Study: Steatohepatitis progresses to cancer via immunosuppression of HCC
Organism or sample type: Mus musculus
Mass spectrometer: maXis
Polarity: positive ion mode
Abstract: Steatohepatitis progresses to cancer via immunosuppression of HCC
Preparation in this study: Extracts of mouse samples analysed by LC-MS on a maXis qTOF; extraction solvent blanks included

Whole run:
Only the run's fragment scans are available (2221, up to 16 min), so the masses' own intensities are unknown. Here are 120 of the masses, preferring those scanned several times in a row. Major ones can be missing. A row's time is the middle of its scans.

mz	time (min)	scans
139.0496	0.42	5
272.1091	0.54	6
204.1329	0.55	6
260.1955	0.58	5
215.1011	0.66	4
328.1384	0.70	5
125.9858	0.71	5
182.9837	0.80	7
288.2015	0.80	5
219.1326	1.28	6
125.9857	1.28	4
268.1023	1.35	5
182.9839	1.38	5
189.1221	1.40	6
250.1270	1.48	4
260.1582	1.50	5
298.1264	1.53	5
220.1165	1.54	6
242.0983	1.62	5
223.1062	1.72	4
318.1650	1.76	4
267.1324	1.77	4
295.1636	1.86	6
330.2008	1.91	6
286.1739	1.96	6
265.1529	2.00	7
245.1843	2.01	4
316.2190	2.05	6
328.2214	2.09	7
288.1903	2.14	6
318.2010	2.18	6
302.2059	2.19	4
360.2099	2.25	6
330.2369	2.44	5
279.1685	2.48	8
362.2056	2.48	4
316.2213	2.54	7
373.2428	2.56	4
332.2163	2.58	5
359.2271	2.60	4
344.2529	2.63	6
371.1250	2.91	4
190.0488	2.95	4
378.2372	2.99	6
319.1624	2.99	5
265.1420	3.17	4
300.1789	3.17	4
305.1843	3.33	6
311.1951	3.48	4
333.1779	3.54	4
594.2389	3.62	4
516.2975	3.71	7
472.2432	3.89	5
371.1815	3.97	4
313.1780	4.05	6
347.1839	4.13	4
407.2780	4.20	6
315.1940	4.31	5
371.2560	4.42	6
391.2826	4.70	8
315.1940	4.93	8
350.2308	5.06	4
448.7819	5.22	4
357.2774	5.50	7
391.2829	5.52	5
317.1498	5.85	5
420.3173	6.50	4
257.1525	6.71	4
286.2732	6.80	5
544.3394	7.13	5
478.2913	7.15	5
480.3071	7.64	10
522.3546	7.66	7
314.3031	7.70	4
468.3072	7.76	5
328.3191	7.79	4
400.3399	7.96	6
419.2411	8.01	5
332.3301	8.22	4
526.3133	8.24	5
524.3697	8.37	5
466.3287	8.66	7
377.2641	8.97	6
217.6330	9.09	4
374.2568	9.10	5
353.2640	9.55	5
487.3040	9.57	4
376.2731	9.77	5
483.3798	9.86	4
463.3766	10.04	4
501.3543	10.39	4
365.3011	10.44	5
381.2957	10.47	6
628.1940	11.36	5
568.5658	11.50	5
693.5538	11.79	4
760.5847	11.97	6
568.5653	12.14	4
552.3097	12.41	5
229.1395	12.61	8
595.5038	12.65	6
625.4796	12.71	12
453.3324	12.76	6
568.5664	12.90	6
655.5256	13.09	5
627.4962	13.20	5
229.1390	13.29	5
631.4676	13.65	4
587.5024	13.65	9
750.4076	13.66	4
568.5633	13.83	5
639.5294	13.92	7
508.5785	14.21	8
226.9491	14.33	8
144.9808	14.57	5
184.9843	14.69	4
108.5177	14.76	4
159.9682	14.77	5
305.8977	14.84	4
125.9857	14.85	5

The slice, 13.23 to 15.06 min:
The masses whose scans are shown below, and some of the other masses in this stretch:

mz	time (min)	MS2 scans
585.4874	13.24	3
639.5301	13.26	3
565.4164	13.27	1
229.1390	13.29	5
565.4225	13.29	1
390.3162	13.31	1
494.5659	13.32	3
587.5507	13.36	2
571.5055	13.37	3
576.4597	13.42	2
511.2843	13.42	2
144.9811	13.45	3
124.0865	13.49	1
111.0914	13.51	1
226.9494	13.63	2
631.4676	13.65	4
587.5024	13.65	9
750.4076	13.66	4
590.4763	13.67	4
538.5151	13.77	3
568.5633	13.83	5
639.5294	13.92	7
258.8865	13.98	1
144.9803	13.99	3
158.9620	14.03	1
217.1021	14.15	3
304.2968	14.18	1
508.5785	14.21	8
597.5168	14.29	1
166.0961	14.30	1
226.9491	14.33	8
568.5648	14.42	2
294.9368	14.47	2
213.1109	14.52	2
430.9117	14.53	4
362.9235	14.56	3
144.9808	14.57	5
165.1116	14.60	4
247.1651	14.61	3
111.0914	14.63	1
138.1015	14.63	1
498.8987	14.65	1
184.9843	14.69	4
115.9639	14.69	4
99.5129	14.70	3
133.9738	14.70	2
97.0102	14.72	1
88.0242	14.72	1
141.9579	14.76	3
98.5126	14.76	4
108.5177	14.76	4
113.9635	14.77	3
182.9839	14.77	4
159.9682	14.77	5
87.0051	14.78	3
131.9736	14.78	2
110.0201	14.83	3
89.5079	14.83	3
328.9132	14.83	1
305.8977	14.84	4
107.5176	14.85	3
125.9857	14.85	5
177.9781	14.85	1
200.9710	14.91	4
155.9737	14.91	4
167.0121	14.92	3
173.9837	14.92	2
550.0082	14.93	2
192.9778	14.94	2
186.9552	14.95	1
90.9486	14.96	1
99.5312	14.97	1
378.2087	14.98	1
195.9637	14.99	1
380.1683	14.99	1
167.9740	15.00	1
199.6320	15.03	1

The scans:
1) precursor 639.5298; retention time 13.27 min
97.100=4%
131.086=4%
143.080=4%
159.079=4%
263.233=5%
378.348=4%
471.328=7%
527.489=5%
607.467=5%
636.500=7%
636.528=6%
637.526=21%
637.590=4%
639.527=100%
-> Small ions: 131.086 C10H11+, 97.100 C7H13+.

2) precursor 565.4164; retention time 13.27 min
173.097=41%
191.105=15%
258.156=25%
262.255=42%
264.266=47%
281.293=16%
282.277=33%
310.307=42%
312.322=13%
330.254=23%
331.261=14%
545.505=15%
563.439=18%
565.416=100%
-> Not annotated.

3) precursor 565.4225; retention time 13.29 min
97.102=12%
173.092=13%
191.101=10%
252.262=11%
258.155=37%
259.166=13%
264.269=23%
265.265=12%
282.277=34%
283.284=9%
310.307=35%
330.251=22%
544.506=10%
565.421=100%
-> Small ions: 97.102 C7H13+.

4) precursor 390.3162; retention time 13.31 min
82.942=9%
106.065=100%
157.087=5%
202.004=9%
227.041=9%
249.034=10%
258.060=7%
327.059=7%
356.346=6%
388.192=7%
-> Candidate ion formulas, none certain: C28H40N+ 0.39.

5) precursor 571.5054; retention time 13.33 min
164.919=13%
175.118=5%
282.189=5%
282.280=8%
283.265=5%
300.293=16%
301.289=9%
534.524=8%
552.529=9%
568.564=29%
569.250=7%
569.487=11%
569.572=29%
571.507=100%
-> Best ion formula, uncertain: C33H67N2O5+. Another ion of the same compound would help confirm this.

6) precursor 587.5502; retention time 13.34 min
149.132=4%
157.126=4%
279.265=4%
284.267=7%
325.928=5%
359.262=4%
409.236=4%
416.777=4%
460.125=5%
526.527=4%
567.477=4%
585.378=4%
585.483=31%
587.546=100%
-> Composition C36H72N2NaO2+; not identified further. Another ion of the same compound would help confirm this.

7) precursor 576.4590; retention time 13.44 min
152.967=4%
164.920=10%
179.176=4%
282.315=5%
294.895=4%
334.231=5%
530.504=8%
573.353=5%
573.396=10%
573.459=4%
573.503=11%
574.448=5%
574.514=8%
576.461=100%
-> Best ion formula, uncertain: C33H63NNaO5+. Another ion of the same compound would help confirm this.

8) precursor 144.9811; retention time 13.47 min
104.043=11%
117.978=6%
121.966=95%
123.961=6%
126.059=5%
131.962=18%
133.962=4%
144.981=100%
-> Best ion formula, uncertain: C2H7ClO3P+. This scan alone may not settle the call. Much of the strong signal is not assigned to this ion.

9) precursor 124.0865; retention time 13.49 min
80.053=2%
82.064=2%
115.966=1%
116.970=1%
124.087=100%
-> Best ion formula, uncertain: C6H10N3+.

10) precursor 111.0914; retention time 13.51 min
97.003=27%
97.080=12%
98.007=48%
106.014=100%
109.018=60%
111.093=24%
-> Best ion formula, uncertain: C6H11N2+. This scan alone may not settle the call. Much of the strong signal is not assigned to this ion.

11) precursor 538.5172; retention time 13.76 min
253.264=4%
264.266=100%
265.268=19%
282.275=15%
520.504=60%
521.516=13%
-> Lipid: Cer 18:1;O2/16:0 (C34H67NO3, [M+H]+). Double-bond positions are not determined.
Peak assignments:
- 264.266: C18H34N+
- 520.504: C34H66NO2+ (loss of H2O)

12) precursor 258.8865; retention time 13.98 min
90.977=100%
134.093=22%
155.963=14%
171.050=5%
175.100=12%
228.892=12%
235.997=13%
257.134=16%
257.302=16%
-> Reads as inorganic or metal-containing ion. This scan alone may not settle the call.

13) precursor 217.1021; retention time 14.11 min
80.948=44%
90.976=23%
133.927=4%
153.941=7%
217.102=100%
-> Reads as inorganic or metal-containing ion. This scan alone may not settle the call.

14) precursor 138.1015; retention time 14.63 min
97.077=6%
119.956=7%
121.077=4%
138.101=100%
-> Best ion formula, uncertain: C7H12N3+.
Peak assignments:
- 97.077: C5H9N2+ (loss of C2H3N)
- 121.077: C7H9N2+ (loss of NH3)
- 138.101: precursor

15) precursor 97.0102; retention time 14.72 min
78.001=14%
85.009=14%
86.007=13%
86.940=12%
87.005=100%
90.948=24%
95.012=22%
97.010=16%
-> Best ion formula, uncertain: C2H3F2O2+. This scan alone may not settle the call.

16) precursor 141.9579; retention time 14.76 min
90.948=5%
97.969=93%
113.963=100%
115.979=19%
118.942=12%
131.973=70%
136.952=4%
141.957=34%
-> Reads as inorganic or metal-containing ion.

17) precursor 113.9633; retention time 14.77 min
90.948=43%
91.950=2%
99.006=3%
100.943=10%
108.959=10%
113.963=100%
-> Reads as inorganic or metal-containing ion.

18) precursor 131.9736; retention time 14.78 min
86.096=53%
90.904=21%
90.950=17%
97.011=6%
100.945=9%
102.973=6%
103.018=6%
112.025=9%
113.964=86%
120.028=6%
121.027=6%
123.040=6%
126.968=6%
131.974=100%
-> Reads as inorganic or metal-containing ion.

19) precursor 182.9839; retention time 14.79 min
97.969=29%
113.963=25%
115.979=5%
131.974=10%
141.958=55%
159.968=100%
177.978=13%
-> Reads as inorganic or metal-containing ion.

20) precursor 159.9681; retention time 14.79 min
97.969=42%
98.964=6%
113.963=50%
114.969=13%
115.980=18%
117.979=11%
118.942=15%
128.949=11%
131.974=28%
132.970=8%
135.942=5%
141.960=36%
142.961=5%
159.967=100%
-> Neutral losses: CO to 131.974, CH2O2 to 113.963.

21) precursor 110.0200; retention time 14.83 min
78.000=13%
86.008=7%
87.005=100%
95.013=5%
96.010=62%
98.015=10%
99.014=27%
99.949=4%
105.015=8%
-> Reads as inorganic or metal-containing ion.

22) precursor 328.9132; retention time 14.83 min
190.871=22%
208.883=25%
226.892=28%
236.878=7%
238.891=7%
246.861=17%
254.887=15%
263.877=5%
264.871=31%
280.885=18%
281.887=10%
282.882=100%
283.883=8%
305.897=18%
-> Reads as inorganic or metal-containing ion.

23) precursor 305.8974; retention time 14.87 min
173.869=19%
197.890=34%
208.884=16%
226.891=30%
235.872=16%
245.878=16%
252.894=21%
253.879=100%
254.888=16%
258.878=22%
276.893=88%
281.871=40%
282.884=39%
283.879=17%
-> Reads as inorganic or metal-containing ion. This scan alone may not settle the call.

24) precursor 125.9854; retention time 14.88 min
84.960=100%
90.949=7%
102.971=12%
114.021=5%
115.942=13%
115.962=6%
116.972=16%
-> Reads as inorganic or metal-containing ion.

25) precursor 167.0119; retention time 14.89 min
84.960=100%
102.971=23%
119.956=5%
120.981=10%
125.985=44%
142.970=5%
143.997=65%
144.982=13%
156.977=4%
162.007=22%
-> Reads as inorganic or metal-containing ion.

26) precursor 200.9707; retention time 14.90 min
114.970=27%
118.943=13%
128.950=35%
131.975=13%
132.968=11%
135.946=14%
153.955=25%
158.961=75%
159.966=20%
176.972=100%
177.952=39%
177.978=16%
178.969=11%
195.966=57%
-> Reads as inorganic or metal-containing ion.

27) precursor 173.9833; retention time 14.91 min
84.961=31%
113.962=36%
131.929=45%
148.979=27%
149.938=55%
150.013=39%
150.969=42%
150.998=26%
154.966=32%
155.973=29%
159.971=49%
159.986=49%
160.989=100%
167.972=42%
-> Reads as inorganic or metal-containing ion. This scan alone may not settle the call.

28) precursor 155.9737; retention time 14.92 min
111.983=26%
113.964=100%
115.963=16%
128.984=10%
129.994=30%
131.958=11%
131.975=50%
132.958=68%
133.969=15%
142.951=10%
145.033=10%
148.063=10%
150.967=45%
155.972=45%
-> Reads as inorganic or metal-containing ion.

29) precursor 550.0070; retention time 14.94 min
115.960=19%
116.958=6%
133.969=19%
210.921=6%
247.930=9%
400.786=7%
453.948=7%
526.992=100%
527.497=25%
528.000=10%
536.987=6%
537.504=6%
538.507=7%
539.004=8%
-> Reads as inorganic or metal-containing ion. This scan alone may not settle the call.

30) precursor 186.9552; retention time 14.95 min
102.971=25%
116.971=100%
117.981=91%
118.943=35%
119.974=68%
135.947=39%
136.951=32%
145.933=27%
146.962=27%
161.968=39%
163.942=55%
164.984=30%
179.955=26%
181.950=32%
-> Reads as inorganic or metal-containing ion. This scan alone may not settle the call.

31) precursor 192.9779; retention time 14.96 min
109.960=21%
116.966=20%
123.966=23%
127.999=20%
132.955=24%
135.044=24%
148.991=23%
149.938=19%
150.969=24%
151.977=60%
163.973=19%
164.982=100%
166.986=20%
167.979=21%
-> Reads as inorganic or metal-containing ion. This scan alone may not settle the call.

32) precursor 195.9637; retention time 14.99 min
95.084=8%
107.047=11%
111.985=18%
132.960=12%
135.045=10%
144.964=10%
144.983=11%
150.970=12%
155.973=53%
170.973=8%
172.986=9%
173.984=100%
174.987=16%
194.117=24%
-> Reads as inorganic or metal-containing ion. This scan alone may not settle the call.

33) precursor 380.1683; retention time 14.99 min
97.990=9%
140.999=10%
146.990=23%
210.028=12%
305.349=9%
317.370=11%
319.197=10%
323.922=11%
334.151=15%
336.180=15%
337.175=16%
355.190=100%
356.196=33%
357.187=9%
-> Neutral losses: CO2 to 336.180.

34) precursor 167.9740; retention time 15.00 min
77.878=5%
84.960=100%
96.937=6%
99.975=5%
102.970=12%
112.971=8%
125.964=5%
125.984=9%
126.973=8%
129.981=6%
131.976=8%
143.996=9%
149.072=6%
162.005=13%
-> Reads as inorganic or metal-containing ion. This scan alone may not settle the call.

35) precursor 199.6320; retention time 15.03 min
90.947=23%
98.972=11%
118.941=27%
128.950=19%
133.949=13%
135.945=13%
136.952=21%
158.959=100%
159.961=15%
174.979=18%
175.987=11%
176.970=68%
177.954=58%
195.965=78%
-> Reads as inorganic or metal-containing ion. This scan alone may not settle the call.

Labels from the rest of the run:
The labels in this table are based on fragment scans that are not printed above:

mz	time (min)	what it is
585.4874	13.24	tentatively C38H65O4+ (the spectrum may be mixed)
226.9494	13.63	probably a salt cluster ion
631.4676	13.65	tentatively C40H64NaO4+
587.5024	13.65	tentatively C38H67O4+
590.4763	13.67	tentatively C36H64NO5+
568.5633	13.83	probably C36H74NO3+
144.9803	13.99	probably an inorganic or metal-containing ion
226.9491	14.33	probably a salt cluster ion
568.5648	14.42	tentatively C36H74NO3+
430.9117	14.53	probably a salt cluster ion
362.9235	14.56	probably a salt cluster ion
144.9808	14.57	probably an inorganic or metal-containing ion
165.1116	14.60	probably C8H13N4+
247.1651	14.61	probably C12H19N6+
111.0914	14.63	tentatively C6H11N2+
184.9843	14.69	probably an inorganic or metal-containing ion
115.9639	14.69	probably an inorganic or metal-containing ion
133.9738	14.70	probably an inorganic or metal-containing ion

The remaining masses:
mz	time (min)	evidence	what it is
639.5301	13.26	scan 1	no label
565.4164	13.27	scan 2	no label
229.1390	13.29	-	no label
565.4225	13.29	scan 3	no label
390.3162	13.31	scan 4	no label
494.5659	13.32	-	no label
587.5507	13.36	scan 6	probably C36H72N2NaO2+
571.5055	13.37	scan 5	tentatively C33H67N2O5+
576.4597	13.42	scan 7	tentatively C33H63NNaO5+
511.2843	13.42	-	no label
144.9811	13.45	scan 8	tentatively C2H7ClO3P+ (the spectrum may be mixed)
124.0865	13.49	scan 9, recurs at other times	tentatively C6H10N3+ (perhaps background, or a peak's tail)
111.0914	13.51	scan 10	tentatively C6H11N2+ (the spectrum may be mixed)
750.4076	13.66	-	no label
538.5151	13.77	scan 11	Cer 18:1;O2/16:0, C34H67NO3 [M+H]+
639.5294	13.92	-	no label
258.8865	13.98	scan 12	probably an inorganic or metal-containing ion
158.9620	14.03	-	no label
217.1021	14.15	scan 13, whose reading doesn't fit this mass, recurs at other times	no label (perhaps background, or a peak's tail)
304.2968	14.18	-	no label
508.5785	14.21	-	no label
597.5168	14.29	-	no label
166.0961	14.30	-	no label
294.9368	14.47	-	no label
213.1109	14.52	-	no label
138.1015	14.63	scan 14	tentatively C7H12N3+
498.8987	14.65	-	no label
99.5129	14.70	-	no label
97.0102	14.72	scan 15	tentatively C2H3F2O2+
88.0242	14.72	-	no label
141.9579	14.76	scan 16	probably an inorganic or metal-containing ion
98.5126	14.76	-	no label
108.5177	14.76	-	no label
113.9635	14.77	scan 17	probably an inorganic or metal-containing ion
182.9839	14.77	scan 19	probably an inorganic or metal-containing ion
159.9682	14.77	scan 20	no label
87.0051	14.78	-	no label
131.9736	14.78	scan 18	probably an inorganic or metal-containing ion
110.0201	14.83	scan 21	probably an inorganic or metal-containing ion
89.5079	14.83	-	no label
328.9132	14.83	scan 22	probably an inorganic or metal-containing ion
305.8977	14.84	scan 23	probably an inorganic or metal-containing ion
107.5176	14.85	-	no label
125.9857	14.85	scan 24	probably an inorganic or metal-containing ion
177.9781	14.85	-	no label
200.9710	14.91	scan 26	probably an inorganic or metal-containing ion
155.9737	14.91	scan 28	probably an inorganic or metal-containing ion
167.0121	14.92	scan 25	probably an inorganic or metal-containing ion
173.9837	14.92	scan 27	probably an inorganic or metal-containing ion
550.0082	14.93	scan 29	probably an inorganic or metal-containing ion
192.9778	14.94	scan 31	probably an inorganic or metal-containing ion
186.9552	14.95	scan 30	probably an inorganic or metal-containing ion
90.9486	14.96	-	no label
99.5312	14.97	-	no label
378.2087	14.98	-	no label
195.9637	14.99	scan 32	probably an inorganic or metal-containing ion
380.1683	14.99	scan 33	no label
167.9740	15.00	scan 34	probably an inorganic or metal-containing ion
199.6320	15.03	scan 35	probably an inorganic or metal-containing ion